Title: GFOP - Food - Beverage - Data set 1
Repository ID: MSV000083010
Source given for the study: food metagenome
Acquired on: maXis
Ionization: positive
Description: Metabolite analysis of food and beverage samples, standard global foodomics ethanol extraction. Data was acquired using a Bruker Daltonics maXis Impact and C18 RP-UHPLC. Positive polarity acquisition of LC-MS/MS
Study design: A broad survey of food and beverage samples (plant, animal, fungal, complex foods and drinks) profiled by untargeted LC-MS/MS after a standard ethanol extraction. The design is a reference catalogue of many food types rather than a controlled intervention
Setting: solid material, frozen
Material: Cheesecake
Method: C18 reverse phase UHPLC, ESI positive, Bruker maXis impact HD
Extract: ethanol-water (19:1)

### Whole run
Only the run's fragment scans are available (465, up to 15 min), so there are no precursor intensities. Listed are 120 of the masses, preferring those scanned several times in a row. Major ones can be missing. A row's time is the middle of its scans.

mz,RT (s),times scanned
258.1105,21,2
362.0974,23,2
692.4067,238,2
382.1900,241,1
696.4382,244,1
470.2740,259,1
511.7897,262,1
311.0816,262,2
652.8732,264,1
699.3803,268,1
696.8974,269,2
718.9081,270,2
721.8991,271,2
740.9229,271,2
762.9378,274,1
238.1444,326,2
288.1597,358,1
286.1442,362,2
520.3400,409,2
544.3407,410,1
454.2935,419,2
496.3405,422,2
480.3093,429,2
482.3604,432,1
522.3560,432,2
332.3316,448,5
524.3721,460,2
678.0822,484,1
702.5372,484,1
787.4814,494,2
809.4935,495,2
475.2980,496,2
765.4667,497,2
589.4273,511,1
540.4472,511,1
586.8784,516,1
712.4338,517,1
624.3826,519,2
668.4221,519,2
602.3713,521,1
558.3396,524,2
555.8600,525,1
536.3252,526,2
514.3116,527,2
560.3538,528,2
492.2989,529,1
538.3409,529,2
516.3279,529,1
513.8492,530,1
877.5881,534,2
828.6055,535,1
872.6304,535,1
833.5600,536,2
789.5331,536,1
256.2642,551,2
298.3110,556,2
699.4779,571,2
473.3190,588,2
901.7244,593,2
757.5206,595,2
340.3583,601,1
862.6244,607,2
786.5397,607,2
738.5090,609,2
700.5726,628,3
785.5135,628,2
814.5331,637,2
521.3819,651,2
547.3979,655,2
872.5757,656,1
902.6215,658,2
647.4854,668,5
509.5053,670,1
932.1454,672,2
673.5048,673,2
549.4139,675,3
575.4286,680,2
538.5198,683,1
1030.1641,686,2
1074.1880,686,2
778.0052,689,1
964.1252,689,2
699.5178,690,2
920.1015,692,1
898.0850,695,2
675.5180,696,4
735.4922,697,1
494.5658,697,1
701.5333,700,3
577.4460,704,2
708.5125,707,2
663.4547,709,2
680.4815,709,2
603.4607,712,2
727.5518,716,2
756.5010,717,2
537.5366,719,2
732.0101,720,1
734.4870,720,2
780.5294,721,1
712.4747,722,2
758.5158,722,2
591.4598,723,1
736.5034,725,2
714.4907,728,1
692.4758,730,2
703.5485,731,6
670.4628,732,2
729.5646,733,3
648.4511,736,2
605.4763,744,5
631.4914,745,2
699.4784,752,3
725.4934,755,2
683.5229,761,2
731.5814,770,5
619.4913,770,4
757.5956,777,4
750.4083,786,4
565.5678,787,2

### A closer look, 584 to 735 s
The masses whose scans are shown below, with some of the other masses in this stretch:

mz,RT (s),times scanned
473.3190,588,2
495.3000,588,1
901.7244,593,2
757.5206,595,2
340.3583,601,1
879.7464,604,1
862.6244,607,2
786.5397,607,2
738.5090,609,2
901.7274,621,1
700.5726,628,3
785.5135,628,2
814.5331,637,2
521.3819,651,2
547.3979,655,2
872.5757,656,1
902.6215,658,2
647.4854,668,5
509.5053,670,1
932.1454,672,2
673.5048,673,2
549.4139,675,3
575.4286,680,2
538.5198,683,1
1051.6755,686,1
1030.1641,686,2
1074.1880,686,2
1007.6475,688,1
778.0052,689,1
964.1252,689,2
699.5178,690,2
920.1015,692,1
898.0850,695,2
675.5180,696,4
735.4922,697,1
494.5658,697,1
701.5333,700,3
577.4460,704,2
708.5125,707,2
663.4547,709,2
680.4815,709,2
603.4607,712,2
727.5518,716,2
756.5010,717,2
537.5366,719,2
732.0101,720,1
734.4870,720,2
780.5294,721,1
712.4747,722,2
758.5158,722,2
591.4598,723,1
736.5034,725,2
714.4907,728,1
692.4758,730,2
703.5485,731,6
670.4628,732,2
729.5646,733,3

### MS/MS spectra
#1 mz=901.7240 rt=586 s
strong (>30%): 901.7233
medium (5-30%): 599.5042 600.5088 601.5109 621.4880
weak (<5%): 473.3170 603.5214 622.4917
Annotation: Best ion formula, uncertain: C57H98NaO6+.
Fragment ions: m/z 599.5042 C39H67O4+; m/z 901.7233 precursor

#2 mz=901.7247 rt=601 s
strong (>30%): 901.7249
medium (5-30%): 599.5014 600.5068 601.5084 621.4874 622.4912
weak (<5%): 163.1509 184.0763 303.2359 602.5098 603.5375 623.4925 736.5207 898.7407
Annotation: Best ion formula, uncertain: C57H98NaO6+.

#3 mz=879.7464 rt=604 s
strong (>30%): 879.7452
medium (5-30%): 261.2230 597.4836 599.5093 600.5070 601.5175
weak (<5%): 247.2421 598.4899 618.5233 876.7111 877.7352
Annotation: Best ion formula, uncertain: C57H99O6+.

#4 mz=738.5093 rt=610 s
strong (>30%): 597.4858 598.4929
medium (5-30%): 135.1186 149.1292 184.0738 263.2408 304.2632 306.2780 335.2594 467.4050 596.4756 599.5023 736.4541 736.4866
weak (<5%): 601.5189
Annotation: The ion is C41H73NO8P+.

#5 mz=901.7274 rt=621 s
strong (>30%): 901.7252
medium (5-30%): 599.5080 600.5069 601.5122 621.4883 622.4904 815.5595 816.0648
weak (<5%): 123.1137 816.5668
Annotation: Best ion formula, uncertain: C57H98NaO6+. Another ion of the same compound would help confirm this.

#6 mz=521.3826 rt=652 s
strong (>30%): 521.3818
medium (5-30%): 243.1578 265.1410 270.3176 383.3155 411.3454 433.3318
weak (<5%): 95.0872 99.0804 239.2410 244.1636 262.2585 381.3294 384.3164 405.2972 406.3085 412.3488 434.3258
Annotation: Best ion formula, uncertain: C29H54NaO6+.
Fragment ions: m/z 99.0804 C6H11O+; m/z 243.1578 C11H24NaO4+; m/z 265.1410 C13H22NaO4+; m/z 383.3155 C23H43O4+ loss of C6H11NaO2; m/z 405.2972 C23H42NaO4+ loss of C6H12O2; m/z 411.3454 C23H48NaO4+ loss of C6H6O2; m/z 433.3318 C27H45O4+; m/z 521.3818 precursor

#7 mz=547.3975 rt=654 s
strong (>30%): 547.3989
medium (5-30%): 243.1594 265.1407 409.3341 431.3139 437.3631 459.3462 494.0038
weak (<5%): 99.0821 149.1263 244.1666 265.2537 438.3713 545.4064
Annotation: Best ion formula, uncertain: C31H56NaO6+.
Fragment ions: m/z 243.1594 C13H23O4+; m/z 265.1407 C13H22NaO4+; m/z 265.2537 C18H33O+; m/z 431.3139 C25H44NaO4+ loss of C6H12O2; m/z 437.3631 C27H49O4+ loss of C4H7NaO2; m/z 547.3989 precursor

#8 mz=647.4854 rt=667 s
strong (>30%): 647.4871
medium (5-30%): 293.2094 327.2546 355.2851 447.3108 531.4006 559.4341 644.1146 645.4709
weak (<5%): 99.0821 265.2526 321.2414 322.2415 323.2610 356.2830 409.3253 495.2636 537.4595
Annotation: Best ion formula, uncertain: C37H68NaO7+. This scan alone may not settle the call.

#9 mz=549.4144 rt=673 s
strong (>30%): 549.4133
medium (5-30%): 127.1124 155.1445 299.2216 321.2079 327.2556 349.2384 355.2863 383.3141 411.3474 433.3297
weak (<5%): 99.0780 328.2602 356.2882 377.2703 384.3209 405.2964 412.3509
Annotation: Best ion formula, uncertain: C31H58NaO6+.

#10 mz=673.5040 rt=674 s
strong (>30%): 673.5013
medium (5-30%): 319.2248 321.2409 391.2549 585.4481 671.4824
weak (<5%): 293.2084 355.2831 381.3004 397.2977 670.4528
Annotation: Best ion formula, uncertain: C39H70NaO7+. This scan alone may not settle the call.
Fragment ions: m/z 293.2084 C16H30NaO3+; m/z 319.2248 C18H32NaO3+; m/z 321.2409 C18H34NaO3+; m/z 355.2831 C19H40NaO4+; m/z 381.3004 C23H41O4+; m/z 585.4481 C35H62NaO5+ loss of C4H8O2; m/z 673.5013 precursor

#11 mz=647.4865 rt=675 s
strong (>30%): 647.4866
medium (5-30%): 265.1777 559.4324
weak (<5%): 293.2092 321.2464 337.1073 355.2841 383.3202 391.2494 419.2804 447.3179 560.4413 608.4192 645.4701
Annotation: Best ion formula, uncertain: C37H68NaO7+. This scan alone may not settle the call.
Fragment ions: m/z 265.1777 C14H26NaO3+; m/z 293.2092 C16H30NaO3+; m/z 355.2841 C21H39O4+; m/z 559.4324 C33H60NaO5+ loss of C4H8O2; m/z 647.4866 precursor

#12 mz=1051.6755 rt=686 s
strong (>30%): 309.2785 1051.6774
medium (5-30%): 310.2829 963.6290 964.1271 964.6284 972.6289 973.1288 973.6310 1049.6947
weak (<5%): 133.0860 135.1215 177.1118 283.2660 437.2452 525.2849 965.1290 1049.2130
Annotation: Neutral losses: C6H6 to 973.6310. Small ions: 133.0860 C6H13O3+. No confident formula. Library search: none.

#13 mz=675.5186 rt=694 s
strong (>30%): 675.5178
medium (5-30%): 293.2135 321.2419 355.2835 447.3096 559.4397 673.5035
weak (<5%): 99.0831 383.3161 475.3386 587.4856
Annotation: Best ion formula, uncertain: C39H72NaO7+. This scan alone may not settle the call.

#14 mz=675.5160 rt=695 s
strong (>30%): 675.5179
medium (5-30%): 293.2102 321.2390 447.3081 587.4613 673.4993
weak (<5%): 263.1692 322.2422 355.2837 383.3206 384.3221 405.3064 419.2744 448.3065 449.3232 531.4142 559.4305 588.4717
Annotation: The ion is C39H72NaO7+.

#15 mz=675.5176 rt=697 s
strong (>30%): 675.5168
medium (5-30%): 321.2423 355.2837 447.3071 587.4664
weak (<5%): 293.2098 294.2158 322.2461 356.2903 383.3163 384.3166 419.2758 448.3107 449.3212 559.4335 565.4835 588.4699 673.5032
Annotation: Best ion formula, uncertain: C39H72NaO7+.
Fragment ions: m/z 293.2098 C16H30NaO3+; m/z 321.2423 C20H33O3+; m/z 355.2837 C21H39O4+; m/z 383.3163 C23H43O4+; m/z 559.4335 C33H60NaO5+ loss of C6H12O2; m/z 565.4835 C35H65O5+ loss of C4H7NaO2; m/z 675.5168 precursor

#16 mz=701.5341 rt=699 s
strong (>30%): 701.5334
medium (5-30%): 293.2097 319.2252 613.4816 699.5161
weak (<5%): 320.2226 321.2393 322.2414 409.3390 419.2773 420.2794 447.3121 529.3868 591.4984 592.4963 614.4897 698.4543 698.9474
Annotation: Best ion formula, uncertain: C41H74NaO7+.
Fragment ions: m/z 293.2097 C16H30NaO3+; m/z 319.2252 C18H32NaO3+; m/z 419.2773 C23H40NaO5+; m/z 447.3121 C27H43O5+; m/z 529.3868 C31H54NaO5+ loss of C10H20O2; m/z 701.5334 precursor

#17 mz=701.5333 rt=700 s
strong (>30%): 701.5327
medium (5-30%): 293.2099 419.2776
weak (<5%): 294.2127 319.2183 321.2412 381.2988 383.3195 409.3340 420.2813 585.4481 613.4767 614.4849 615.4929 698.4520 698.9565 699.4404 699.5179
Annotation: Best ion formula, uncertain: C41H74NaO7+. This scan alone may not settle the call.

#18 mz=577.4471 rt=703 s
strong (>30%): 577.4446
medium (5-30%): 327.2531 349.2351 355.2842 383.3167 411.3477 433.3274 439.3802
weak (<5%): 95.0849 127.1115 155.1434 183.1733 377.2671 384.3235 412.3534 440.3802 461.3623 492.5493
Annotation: Best ion formula, uncertain: C33H62NaO6+.
Fragment ions: m/z 95.0849 C7H11+; m/z 127.1115 C8H15O+; m/z 155.1434 C10H19O+; m/z 327.2531 C19H35O4+; m/z 349.2351 C19H34NaO4+; m/z 355.2842 C21H39O4+; m/z 377.2671 C21H38NaO4+; m/z 383.3167 C23H43O4+ loss of C10H19NaO2; m/z 411.3477 C25H47O4+ loss of C8H15NaO2; m/z 439.3802 C27H51O4+ loss of C6H11NaO2; m/z 461.3623 C27H50NaO4+ loss of C6H12O2; m/z 577.4446 precursor

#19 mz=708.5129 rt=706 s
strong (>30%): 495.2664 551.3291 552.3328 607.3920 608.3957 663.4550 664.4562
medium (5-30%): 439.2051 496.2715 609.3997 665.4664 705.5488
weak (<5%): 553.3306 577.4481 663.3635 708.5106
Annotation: Neutral losses: C2H7N to 663.4550. Candidate ion formulas, none certain: C44H71NO4P+, score 0.13. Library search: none.

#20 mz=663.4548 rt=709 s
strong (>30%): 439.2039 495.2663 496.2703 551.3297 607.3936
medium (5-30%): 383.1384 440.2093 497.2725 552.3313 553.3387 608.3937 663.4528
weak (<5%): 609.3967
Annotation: [M+H]+, C42H63O4P, CC(C)(C)c1ccc(OP(=O)(Oc2ccc(C(C)(C)C)cc2C(C)(C)C)Oc2ccc(C(C)(C)C)cc2C(C)(C)C)c(C(C)(C)C)c1, Tris(2,4-di-tert-butylphenyl)phosphate [level 2].
Fragment ions: m/z 439.2039 C26H32O4P+; m/z 495.2663 C30H40O4P+ loss of C12H24; m/z 551.3297 C34H48O4P+ loss of C8H16; m/z 607.3936 C38H56O4P+ loss of C4H8; m/z 663.4528 precursor

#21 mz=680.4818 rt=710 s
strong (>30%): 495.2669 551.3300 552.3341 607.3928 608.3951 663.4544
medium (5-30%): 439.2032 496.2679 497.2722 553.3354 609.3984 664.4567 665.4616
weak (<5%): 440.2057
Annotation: Comes out with scan 20, and together they fit one molecule, C42H63O4P, as [M+H]+ there and [M+NH4]+ here. [M+NH4]+ of C42H63O4P, probably Tris(2,4-di-tert-butylphenyl)phosphate, CC(C)(C)c1ccc(OP(=O)(Oc2ccc(C(C)(C)C)cc2C(C)(C)C)Oc2ccc(C(C)(C)C)cc2C(C)(C)C)c(C(C)(C)C)c1.
Fragment ions: m/z 439.2032 C26H32O4P+; m/z 495.2669 C30H40O4P+ loss of C12H27N; m/z 551.3300 C34H48O4P+ loss of C8H19N; m/z 607.3928 C38H56O4P+ loss of C4H11N; m/z 663.4544 C42H64O4P+ loss of NH3
Chance of each structure for C42H63O4P [M+NH4]+: Tris(2,4-di-tert-butylphenyl)phosphate, CC(C)(C)c1ccc(OP(=O)(Oc2ccc(C(C)(C)C)cc2C(C)(C)C)Oc2ccc(C(C)(C)C)cc2C(C)(C)C)c(C(C)(C)C)c1 80%; something else 20%

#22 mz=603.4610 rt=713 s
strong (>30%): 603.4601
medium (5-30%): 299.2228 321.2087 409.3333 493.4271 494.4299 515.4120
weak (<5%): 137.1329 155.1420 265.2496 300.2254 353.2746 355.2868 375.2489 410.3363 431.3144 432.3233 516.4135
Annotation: Best ion formula, uncertain: C35H64NaO6+.
Fragment ions: m/z 137.1329 C10H17+; m/z 265.2496 C16H34NaO+; m/z 299.2228 C17H31O4+; m/z 431.3144 C25H44NaO4+ loss of C10H20O2; m/z 493.4271 C31H57O4+ loss of C4H7NaO2; m/z 603.4601 precursor

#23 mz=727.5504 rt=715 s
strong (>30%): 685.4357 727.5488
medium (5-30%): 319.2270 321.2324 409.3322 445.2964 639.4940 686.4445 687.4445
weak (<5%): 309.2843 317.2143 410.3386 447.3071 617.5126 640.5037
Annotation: Best ion formula, uncertain: C43H76NaO7+.

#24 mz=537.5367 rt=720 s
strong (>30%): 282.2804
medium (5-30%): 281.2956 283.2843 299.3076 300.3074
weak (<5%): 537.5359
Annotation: [M+H]+ of C34H68N2O2; a weak lead is N-[2-(hexadecanoylamino)ethyl]hexadecanamide, CCCCCCCCCCCCCCCC(=O)NCCNC(=O)CCCCCCCCCCCCCCC or something close to it. This scan alone may not settle the call.
Fragment ions: m/z 281.2956 C18H37N2+; m/z 282.2804 C18H36NO+; m/z 537.5359 precursor

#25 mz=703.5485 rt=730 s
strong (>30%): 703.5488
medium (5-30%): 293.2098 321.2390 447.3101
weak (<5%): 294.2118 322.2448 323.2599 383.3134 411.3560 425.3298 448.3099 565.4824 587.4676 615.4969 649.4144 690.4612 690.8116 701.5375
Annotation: Best ion formula, uncertain: C41H76NaO7+.

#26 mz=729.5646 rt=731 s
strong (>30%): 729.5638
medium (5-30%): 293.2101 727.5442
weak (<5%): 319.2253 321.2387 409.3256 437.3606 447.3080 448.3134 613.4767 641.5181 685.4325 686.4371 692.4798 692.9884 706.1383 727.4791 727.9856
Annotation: Best ion formula, uncertain: C43H78NaO7+. This scan alone may not settle the call.

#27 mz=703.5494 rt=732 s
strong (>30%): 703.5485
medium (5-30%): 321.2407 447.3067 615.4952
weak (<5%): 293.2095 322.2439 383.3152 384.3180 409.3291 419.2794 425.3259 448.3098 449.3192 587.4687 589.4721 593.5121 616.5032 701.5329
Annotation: Best ion formula, uncertain: C41H76NaO7+.
Fragment ions: m/z 293.2095 C16H30NaO3+; m/z 321.2407 C18H34NaO3+; m/z 383.3152 C23H43O4+; m/z 409.3291 C23H46NaO4+; m/z 425.3259 C25H45O5+; m/z 593.5121 C35H70NaO5+ loss of C6H6O2; m/z 615.4952 C37H68NaO5+ loss of C4H8O2; m/z 703.5485 precursor

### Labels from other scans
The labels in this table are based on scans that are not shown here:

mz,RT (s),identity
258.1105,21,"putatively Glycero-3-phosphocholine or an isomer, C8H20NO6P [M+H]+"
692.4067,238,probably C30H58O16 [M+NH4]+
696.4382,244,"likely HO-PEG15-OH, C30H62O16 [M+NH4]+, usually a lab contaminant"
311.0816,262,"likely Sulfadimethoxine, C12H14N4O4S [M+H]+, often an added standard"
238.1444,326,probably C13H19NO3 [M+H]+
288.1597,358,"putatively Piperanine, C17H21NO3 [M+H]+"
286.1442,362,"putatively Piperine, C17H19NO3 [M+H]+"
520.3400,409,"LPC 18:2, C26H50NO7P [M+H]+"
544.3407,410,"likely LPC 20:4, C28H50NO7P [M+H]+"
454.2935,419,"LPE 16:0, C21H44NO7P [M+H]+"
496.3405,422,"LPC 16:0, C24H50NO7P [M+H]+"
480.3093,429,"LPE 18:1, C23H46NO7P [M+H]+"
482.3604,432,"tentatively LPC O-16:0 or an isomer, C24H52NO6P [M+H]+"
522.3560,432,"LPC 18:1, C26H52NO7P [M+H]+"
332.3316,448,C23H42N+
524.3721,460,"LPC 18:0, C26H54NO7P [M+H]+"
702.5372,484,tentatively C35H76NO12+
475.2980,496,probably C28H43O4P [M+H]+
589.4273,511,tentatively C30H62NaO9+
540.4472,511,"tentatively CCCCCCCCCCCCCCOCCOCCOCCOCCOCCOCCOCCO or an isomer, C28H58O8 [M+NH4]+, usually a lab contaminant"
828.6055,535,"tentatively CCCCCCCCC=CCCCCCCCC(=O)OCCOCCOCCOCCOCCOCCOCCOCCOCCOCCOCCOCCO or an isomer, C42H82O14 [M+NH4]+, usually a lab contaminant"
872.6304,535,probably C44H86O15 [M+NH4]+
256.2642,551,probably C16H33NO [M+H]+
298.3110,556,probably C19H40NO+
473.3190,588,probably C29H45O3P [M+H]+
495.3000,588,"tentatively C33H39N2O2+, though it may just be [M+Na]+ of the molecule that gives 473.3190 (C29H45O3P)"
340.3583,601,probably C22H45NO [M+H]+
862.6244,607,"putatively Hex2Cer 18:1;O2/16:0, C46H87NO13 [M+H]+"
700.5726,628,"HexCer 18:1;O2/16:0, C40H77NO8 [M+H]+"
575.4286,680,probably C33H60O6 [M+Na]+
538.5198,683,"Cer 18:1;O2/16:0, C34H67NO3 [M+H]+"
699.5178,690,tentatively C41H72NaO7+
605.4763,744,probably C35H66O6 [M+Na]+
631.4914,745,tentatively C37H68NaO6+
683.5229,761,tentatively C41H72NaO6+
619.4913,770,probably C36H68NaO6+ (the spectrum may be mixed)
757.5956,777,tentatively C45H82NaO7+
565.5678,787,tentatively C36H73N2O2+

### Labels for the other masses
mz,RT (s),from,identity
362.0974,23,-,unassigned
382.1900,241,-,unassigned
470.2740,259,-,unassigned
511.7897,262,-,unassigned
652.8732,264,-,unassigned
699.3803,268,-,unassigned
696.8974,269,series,"probably a PEG-type polymer or detergent, in a series 44.026 Da apart in neutral mass"
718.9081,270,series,"probably a PEG-type polymer or detergent, in a series 44.026 Da apart in neutral mass"
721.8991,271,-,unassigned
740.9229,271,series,"probably a PEG-type polymer or detergent, in a series 44.026 Da apart in neutral mass"
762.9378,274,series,"probably a PEG-type polymer or detergent, in a series 44.026 Da apart in neutral mass"
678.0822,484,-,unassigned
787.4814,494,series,"probably a PEG-type polymer or detergent, in a series 44.026 Da apart in neutral mass"
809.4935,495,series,"probably a PEG-type polymer or detergent, in a series 44.026 Da apart in neutral mass"
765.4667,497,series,"probably a PEG-type polymer or detergent, in a series 44.026 Da apart in neutral mass"
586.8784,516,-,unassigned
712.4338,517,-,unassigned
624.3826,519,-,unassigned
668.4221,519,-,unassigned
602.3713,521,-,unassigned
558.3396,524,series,"probably a PEG-type polymer or detergent, in a series 44.026 Da apart in neutral mass"
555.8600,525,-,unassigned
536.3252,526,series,"probably a PEG-type polymer or detergent, in a series 44.026 Da apart in neutral mass"
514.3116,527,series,"probably a PEG-type polymer or detergent, in a series 44.026 Da apart in neutral mass"
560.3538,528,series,"probably a PEG-type polymer or detergent, in a series 44.026 Da apart in neutral mass"
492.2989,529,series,"probably a PEG-type polymer or detergent, in a series 44.026 Da apart in neutral mass"
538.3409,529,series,"probably a PEG-type polymer or detergent, in a series 44.026 Da apart in neutral mass"
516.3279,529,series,"probably a PEG-type polymer or detergent, in a series 44.026 Da apart in neutral mass"
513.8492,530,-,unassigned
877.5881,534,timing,probably [M+Na]+ of the molecule that gives 872.6304 (C44H86O15)
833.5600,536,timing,"probably [M+Na]+ of the molecule that gives 828.6055 (C42H82O14), usually a lab contaminant"
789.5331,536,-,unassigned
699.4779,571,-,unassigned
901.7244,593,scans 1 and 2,tentatively C57H98NaO6+
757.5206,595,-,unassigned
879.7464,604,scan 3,tentatively C57H99O6+
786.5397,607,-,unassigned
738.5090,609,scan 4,probably C41H73NO8P+
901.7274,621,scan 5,tentatively C57H98NaO6+
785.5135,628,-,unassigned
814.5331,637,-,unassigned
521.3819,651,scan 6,tentatively C29H54NaO6+
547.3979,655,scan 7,tentatively C31H56NaO6+
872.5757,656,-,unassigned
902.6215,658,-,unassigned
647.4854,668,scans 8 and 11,tentatively C37H68NaO7+
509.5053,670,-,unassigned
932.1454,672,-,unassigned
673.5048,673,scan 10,tentatively C39H70NaO7+
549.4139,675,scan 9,tentatively C31H58NaO6+
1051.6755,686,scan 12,unassigned
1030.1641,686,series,"probably a PEG-type polymer or detergent, in a series 44.026 Da apart in neutral mass"
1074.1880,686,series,"probably a PEG-type polymer or detergent, in a series 44.026 Da apart in neutral mass"
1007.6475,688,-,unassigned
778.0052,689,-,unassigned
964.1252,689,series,"probably a PEG-type polymer or detergent, in a series 44.026 Da apart in neutral mass"
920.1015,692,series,"probably a PEG-type polymer or detergent, in a series 44.026 Da apart in neutral mass"
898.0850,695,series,"probably a PEG-type polymer or detergent, in a series 44.026 Da apart in neutral mass"
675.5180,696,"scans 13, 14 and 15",tentatively C39H72NaO7+
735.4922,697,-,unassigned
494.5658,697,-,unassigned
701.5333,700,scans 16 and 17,tentatively C41H74NaO7+
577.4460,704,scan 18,tentatively C33H62NaO6+
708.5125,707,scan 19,unassigned
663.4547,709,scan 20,"putatively Tris(2,4-di-tert-butylphenyl)phosphate, C42H63O4P [M+H]+, usually a lab contaminant"
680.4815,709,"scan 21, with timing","probably [M+NH4]+ of the molecule that gives 663.4547 (putatively Tris(2,4-di-tert-butylphenyl)phosphate), usually a lab contaminant"
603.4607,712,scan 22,tentatively C35H64NaO6+
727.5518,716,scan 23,tentatively C43H76NaO7+
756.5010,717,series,"probably a PEG-type polymer or detergent, in a series 44.026 Da apart in neutral mass"
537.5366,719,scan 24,"tentatively N-[2-(hexadecanoylamino)ethyl]hexadecanamide or an isomer, C34H68N2O2 [M+H]+, usually a lab contaminant"
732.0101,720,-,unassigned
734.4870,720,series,"probably a PEG-type polymer or detergent, in a series 44.026 Da apart in neutral mass"
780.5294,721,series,"probably a PEG-type polymer or detergent, in a series 44.026 Da apart in neutral mass"
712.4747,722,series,"probably a PEG-type polymer or detergent, in a series 44.026 Da apart in neutral mass"
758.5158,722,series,"probably a PEG-type polymer or detergent, in a series 44.026 Da apart in neutral mass"
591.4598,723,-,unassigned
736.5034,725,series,"probably a PEG-type polymer or detergent, in a series 44.026 Da apart in neutral mass"
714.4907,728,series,"probably a PEG-type polymer or detergent, in a series 44.026 Da apart in neutral mass"
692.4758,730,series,"probably a PEG-type polymer or detergent, in a series 44.026 Da apart in neutral mass"
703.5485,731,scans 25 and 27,tentatively C41H76NaO7+
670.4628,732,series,"probably a PEG-type polymer or detergent, in a series 44.026 Da apart in neutral mass"
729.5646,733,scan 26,tentatively C43H78NaO7+
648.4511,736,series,"probably a PEG-type polymer or detergent, in a series 44.026 Da apart in neutral mass"
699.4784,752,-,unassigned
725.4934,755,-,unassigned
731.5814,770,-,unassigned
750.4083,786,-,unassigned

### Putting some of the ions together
- At 535 s, 2 masses probably come from one molecule, tentatively CCCCCCCCC=CCCCCCCCC(=O)OCCOCCOCCOCCOCCOCCOCCOCCOCCOCCOCCOCCO or an isomer (C42H82O14), usually a lab contaminant: 828.6055 [M+NH4]+ and 833.5600 [M+Na]+.
- At 535 s, 2 masses probably come from one molecule, C44H86O15: 872.6304 [M+NH4]+ and 877.5881 [M+Na]+.
- At 709 s, 2 masses probably come from one molecule, putatively Tris(2,4-di-tert-butylphenyl)phosphate (C42H63O4P), usually a lab contaminant: 663.4547 [M+H]+ and 680.4815 [M+NH4]+.